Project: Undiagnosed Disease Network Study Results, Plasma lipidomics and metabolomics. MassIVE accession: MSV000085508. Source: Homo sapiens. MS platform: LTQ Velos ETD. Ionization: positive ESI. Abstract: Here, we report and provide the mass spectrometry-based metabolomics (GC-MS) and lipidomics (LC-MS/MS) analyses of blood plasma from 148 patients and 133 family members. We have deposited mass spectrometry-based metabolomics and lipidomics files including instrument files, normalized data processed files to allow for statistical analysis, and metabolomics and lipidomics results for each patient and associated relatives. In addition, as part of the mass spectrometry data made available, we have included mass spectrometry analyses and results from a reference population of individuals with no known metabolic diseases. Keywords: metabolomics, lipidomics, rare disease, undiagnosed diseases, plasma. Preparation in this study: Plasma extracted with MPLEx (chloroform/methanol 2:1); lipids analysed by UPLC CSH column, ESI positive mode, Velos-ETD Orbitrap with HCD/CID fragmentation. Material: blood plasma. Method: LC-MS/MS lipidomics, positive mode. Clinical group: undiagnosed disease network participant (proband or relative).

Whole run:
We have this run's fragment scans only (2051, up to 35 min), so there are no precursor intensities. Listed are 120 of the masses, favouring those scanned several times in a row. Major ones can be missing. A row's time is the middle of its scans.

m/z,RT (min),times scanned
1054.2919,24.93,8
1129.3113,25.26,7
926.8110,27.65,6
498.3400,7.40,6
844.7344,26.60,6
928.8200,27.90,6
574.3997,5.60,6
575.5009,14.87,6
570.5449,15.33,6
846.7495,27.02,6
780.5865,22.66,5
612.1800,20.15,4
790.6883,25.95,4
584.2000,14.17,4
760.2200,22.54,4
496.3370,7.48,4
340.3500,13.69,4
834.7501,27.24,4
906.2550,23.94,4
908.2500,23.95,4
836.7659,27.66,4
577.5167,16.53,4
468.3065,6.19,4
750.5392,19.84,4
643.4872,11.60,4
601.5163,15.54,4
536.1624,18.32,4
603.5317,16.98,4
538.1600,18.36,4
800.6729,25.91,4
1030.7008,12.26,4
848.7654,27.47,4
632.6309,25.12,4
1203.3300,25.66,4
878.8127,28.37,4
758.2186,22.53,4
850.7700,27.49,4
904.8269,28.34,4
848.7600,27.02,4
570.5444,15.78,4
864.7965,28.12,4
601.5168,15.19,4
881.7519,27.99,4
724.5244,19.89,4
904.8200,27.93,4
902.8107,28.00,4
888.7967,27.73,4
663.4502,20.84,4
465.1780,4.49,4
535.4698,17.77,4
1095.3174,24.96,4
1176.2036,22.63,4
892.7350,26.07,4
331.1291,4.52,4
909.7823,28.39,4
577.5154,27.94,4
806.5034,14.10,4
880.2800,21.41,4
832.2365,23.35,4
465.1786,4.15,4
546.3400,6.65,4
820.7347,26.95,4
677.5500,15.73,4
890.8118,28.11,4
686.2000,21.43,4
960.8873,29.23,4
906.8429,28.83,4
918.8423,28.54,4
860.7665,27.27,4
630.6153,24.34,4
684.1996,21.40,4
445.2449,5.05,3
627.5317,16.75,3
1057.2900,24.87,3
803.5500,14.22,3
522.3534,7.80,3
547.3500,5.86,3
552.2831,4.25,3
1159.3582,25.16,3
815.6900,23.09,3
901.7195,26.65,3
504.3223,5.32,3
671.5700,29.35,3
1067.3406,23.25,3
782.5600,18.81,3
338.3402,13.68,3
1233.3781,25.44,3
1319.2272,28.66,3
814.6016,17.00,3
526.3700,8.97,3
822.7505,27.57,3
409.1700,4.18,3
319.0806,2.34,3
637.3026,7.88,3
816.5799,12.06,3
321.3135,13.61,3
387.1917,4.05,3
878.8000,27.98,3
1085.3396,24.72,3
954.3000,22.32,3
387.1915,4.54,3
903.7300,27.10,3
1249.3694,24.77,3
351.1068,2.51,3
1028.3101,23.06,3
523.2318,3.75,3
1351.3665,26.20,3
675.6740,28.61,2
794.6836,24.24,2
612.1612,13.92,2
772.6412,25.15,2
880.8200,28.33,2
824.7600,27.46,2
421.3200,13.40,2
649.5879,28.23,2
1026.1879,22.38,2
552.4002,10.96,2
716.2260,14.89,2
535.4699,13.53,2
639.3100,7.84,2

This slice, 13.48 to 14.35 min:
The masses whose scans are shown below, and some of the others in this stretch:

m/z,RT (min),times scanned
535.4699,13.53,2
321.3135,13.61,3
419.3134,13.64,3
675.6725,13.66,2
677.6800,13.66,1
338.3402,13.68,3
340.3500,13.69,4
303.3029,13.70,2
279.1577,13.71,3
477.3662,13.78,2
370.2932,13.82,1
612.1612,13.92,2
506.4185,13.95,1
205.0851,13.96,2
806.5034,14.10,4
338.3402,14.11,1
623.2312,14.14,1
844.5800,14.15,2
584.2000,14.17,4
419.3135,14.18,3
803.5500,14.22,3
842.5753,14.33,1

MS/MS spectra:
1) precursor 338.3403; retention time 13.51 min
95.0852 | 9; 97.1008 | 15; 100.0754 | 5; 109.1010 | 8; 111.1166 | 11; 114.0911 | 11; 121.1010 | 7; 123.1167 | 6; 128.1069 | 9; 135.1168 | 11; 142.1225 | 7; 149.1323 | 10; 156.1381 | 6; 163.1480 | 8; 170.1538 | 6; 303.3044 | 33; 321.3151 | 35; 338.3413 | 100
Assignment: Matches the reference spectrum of FA 22:1 amide: C22H43NO, ion [M+H]+. Class: fatty acid amide.
Assigned peaks: m/z 97.1008 C7H13+; m/z 109.1010 C8H13+; m/z 111.1166 C8H15+; m/z 114.0911 C6H12NO+; m/z 121.1010 C9H13+; m/z 123.1167 C9H15+; m/z 128.1069 C7H14NO+; m/z 135.1168 C10H15+; m/z 142.1225 C8H16NO+; m/z 149.1323 C11H17+; m/z 156.1381 C9H18NO+; m/z 163.1480 C12H19+; m/z 170.1538 C10H20NO+; m/z 303.3044 C22H39+; m/z 321.3151 C22H41O+; m/z 338.3413 C22H44NO+ precursor

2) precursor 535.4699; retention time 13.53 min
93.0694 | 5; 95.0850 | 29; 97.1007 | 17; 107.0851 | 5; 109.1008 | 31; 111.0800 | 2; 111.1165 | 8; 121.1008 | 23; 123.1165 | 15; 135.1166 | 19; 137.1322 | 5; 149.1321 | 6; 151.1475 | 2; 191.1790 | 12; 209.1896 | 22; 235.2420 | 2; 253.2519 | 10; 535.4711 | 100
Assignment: The ion is C34H63O4+. Confidence 0.95. Likely class: Glycerolipids.
Assigned peaks: m/z 93.0694 C7H9+; m/z 95.0850 C7H11+; m/z 97.1007 C7H13+; m/z 107.0851 C8H11+; m/z 109.1008 C8H13+; m/z 111.0800 C7H11O+; m/z 111.1165 C8H15+; m/z 121.1008 C9H13+; m/z 123.1165 C9H15+; m/z 135.1166 C10H15+; m/z 137.1322 C10H17+; m/z 149.1321 C11H17+; m/z 151.1475 C11H19+; m/z 191.1790 C14H23+; m/z 209.1896 C14H25O+; m/z 235.2420 C17H31+; m/z 253.2519 C17H33O+; m/z 535.4711 C34H63O4+ precursor

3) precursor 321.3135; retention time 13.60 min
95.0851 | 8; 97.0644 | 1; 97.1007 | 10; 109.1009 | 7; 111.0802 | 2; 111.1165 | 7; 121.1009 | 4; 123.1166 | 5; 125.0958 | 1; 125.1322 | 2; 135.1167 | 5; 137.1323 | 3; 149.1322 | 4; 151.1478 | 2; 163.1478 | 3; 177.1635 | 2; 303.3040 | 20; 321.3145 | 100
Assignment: Elutes with scan 1, and together they fit one molecule, C22H43NO, as [M+H]+ there and [M+H-NH3]+ here. The ion is then C22H41O+.
Assigned peaks: m/z 95.0851 C7H11+; m/z 97.0644 C6H9O+; m/z 97.1007 C7H13+; m/z 109.1009 C8H13+; m/z 111.0802 C7H11O+; m/z 111.1165 C8H15+; m/z 121.1009 C9H13+; m/z 123.1166 C9H15+; m/z 125.0958 C8H13O+; m/z 125.1322 C9H17+; m/z 135.1167 C10H15+; m/z 137.1323 C10H17+; m/z 149.1322 C11H17+; m/z 151.1478 C11H19+; m/z 163.1478 C12H19+; m/z 177.1635 C13H21+; m/z 303.3040 C22H39+; m/z 321.3145 C22H41O+ precursor

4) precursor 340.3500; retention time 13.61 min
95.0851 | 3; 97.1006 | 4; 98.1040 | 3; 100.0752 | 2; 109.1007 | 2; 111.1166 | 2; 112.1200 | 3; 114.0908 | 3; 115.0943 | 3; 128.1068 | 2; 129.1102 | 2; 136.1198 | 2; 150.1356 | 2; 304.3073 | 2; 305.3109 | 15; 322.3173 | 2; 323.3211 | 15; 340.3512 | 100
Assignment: Low-mass fragments fit 128.1068 C7H14NO+, 111.1166 C8H15+, 109.1007 C8H13+, 97.1006 C7H13+, 95.0851 C7H11+. Formula: undetermined. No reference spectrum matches.

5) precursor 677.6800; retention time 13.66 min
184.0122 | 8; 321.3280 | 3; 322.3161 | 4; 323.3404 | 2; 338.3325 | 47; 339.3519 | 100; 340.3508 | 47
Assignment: Best ion formula, uncertain: C44H87N2O2+. What was isolated is the M+2 isotope of that ion.

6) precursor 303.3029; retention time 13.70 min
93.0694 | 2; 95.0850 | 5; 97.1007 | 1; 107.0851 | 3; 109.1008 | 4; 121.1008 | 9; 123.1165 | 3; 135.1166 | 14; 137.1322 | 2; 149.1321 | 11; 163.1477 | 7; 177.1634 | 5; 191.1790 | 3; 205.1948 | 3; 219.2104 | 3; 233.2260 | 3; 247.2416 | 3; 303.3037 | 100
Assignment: The ion is C22H39+. Possibly formed in the source. Confidence 1.00.
Assigned peaks: m/z 93.0694 C7H9+; m/z 95.0850 C7H11+; m/z 97.1007 C7H13+; m/z 107.0851 C8H11+; m/z 109.1008 C8H13+; m/z 121.1008 C9H13+; m/z 123.1165 C9H15+; m/z 135.1166 C10H15+; m/z 137.1322 C10H17+; m/z 149.1321 C11H17+; m/z 163.1477 C12H19+; m/z 177.1634 C13H21+; m/z 191.1790 C14H23+; m/z 205.1948 C15H25+; m/z 219.2104 C16H27+; m/z 233.2260 C17H29+; m/z 247.2416 C18H31+; m/z 303.3037 C22H39+ precursor

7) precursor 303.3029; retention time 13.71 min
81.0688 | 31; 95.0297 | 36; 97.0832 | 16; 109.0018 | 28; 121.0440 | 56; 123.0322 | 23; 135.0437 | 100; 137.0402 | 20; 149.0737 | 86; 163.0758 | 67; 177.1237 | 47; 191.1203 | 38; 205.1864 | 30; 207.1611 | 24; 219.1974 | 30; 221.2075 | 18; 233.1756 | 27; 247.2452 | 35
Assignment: The ion is C22H39+. This scan alone may not settle the call. Much of the strong signal is not assigned to this ion.

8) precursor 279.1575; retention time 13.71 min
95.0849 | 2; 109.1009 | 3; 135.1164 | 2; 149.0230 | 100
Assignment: Tentatively Dibutyl phthalate, CCCCOC(=O)c1ccccc1C(=O)OCCCC or a related isomer (C16H22O4, [M+H]+). Confidence 0.52. Likely class: Benzene and substituted derivatives.
Assigned peaks: m/z 149.0230 C8H5O3+

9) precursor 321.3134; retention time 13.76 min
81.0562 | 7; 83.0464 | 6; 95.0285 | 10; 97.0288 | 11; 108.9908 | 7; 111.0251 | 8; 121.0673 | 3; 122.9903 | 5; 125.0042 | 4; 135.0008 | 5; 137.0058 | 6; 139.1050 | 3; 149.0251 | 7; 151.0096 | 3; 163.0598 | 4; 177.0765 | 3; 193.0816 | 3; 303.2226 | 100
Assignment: This mass peaks at the same time as that of scan 1, and together they fit one molecule, C22H43NO, as [M+H]+ there and [M+H-NH3]+ here. That would make the ion C22H41O+.

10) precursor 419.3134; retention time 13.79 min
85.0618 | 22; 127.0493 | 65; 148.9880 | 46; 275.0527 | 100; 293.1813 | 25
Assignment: The ion is C26H43O4+. This scan alone may not settle the call. Much of the strong signal is not assigned to this ion.

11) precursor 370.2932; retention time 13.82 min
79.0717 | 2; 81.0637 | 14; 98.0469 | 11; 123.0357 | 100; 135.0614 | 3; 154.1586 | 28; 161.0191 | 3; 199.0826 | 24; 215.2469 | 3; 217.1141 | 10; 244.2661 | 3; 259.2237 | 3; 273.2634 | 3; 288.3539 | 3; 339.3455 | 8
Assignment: Best ion formula, uncertain: C21H40NO4+.

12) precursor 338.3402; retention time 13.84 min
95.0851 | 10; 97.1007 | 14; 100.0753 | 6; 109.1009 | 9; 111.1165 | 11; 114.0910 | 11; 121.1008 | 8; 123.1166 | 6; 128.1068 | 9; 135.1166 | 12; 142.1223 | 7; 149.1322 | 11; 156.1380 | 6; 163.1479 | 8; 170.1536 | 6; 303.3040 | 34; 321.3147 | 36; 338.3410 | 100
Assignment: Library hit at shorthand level: FA 22:1 amide | C22H43NO | [M+H]+.
Assigned peaks: m/z 97.1007 C7H13+; m/z 109.1009 C8H13+; m/z 111.1165 C8H15+; m/z 114.0910 C6H12NO+; m/z 121.1008 C9H13+; m/z 123.1166 C9H15+; m/z 128.1068 C7H14NO+; m/z 135.1166 C10H15+; m/z 142.1223 C8H16NO+; m/z 149.1322 C11H17+; m/z 156.1380 C9H18NO+; m/z 163.1479 C12H19+; m/z 170.1536 C10H20NO+; m/z 303.3040 C22H39+; m/z 321.3147 C22H41O+; m/z 338.3410 C22H44NO+ precursor

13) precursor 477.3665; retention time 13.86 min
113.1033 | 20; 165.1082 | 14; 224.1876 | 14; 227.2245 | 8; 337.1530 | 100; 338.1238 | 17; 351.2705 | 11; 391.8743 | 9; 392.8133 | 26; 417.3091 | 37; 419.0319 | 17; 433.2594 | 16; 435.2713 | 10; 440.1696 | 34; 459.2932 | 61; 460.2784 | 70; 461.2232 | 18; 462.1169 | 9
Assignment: Best ion formula, uncertain: C28H49N2O4+. This scan alone may not settle the call. Much of the strong signal is not assigned to this ion.

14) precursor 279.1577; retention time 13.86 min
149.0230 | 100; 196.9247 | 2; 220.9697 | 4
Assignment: C16H23O4+; most likely C16H22O4 as [M+H]+. No structure assigned. Confidence 0.96. Likely class: Benzene and substituted derivatives.
Assigned peaks: m/z 149.0230 C8H5O3+

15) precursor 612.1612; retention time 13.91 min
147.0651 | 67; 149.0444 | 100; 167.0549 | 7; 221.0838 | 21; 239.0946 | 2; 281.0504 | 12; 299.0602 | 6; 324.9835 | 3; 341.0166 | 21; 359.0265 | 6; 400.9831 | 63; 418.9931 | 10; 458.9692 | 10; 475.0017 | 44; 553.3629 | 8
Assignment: Likely siloxane background ion. Confidence 0.95.

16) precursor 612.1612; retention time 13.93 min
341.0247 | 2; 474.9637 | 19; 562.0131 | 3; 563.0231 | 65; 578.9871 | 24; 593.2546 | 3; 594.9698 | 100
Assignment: Likely siloxane background ion. This scan alone may not settle the call. Confidence 0.93.

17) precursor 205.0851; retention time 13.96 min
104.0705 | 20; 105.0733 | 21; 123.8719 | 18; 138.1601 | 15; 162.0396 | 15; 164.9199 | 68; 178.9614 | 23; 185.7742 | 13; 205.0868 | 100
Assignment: The ion is C12H13O3+. This scan alone may not settle the call.

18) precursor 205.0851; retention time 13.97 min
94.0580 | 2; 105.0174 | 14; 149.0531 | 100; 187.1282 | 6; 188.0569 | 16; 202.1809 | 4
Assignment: Best ion formula, uncertain: C12H13O3+. This scan alone may not settle the call. Much of the strong signal is not assigned to this ion.

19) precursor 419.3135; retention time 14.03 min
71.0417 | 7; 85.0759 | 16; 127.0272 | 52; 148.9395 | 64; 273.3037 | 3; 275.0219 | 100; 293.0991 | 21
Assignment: The ion is C26H43O4+. This scan alone may not settle the call. Much of the strong signal is not assigned to this ion.

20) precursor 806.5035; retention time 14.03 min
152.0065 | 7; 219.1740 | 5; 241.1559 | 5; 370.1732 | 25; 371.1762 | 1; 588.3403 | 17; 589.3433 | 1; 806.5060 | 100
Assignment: Tentatively CC(C)Cc1cc(Cn2c(=O)n(Cc3cc(CC(C)C)c(O)c(C(C)(C)C)c3)c(=O)n(Cc3cc(CC(C)C)c(O)c(C(C)(C)C)c3)c2=O)cc(C(C)(C)C)c1O or a related isomer (C48H69N3O6, [M+Na]+). Confidence 0.51. Likely class: Benzene and substituted derivatives.
Assigned peaks: m/z 152.0065 C3H3N3NaO3+; m/z 219.1740 C15H23O+; m/z 241.1559 C15H22NaO+; m/z 806.5060 C48H69N3NaO6+ precursor

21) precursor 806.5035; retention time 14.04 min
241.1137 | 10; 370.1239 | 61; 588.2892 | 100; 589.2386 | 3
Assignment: Best ion formula, uncertain: C48H69N3NaO6+. This scan alone may not settle the call.

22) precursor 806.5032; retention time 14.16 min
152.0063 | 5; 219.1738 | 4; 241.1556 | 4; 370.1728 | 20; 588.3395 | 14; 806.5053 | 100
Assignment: Tentatively CC(C)Cc1cc(Cn2c(=O)n(Cc3cc(CC(C)C)c(O)c(C(C)(C)C)c3)c(=O)n(Cc3cc(CC(C)C)c(O)c(C(C)(C)C)c3)c2=O)cc(C(C)(C)C)c1O or a related isomer (C48H69N3O6, [M+Na]+). Confidence 0.51. Likely class: Benzene and substituted derivatives.
Assigned peaks: m/z 152.0063 C3H3N3NaO3+; m/z 219.1738 C15H23O+; m/z 241.1556 C15H22NaO+; m/z 370.1728 C18H25N3NaO4+; m/z 806.5053 C48H69N3NaO6+ precursor

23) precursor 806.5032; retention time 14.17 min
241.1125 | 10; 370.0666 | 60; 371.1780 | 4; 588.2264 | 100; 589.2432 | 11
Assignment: Best ion formula, uncertain: C48H69N3NaO6+. This scan alone may not settle the call.

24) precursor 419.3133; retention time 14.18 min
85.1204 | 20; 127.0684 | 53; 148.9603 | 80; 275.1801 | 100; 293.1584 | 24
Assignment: Best ion formula, uncertain: C26H43O4+. This scan alone may not settle the call. Much of the strong signal is not assigned to this ion.

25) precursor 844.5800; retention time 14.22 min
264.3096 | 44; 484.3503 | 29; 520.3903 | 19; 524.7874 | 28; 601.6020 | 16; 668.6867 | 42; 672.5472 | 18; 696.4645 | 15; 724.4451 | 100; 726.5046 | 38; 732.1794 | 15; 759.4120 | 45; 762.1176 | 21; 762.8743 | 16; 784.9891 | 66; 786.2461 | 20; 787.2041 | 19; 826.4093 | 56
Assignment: Best ion formula, uncertain: C49H83NO8P+. Much of the strong signal is not assigned to this ion.

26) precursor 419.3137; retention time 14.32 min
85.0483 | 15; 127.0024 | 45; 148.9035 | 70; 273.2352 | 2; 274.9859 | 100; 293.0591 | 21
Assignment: Best ion formula, uncertain: C26H43O4+. This scan alone may not settle the call. Much of the strong signal is not assigned to this ion.

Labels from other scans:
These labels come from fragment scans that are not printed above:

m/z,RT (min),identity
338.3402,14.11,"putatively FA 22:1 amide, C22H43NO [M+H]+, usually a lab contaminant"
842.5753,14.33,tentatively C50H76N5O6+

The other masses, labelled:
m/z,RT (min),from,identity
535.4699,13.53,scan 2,C34H63O4+
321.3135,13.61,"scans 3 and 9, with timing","probably [M+H-NH3]+ of the molecule that gives 338.3402 (putatively FA 22:1 amide), usually a lab contaminant"
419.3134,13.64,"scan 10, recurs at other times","probably C26H43O4+ (the spectrum may be mixed) (perhaps background, or a peak's tail)"
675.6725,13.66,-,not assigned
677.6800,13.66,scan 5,perhaps an isotope peak of C44H87N2O2+
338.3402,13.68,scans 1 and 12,"putatively FA 22:1 amide, C22H43NO [M+H]+, usually a lab contaminant"
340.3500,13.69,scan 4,not assigned
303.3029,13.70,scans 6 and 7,C22H39+
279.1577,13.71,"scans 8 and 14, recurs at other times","tentatively Dibutyl phthalate or an isomer, C16H22O4 [M+H]+, usually a lab contaminant (perhaps background, or a peak's tail)"
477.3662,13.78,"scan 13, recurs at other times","tentatively C28H49N2O4+ (the spectrum may be mixed) (perhaps background, or a peak's tail)"
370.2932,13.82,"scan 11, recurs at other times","tentatively C21H40NO4+ (perhaps background, or a peak's tail)"
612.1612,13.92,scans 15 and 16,probably a siloxane background ion
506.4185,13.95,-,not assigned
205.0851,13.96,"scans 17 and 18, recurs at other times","probably C12H13O3+ (perhaps background, or a peak's tail)"
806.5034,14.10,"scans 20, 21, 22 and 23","tentatively CC(C)Cc1cc(Cn2c(=O)n(Cc3cc(CC(C)C)c(O)c(C(C)(C)C)c3)c(=O)n(Cc3cc(CC(C)C)c(O)c(C(C)(C)C)c3)c2=O)cc(C(C)(C)C)c1O or an isomer, C48H69N3O6 [M+Na]+, usually a lab contaminant"
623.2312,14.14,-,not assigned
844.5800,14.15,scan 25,tentatively C49H83NO8P+ (the spectrum may be mixed)
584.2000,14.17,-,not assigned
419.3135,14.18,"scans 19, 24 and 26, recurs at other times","probably C26H43O4+ (the spectrum may be mixed) (perhaps background, or a peak's tail)"
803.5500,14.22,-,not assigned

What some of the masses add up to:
- At 13.68 min, 2 masses probably come from one molecule, putatively FA 22:1 amide (C22H43NO), usually a lab contaminant: 338.3402 [M+H]+ and 321.3135 [M+H-NH3]+.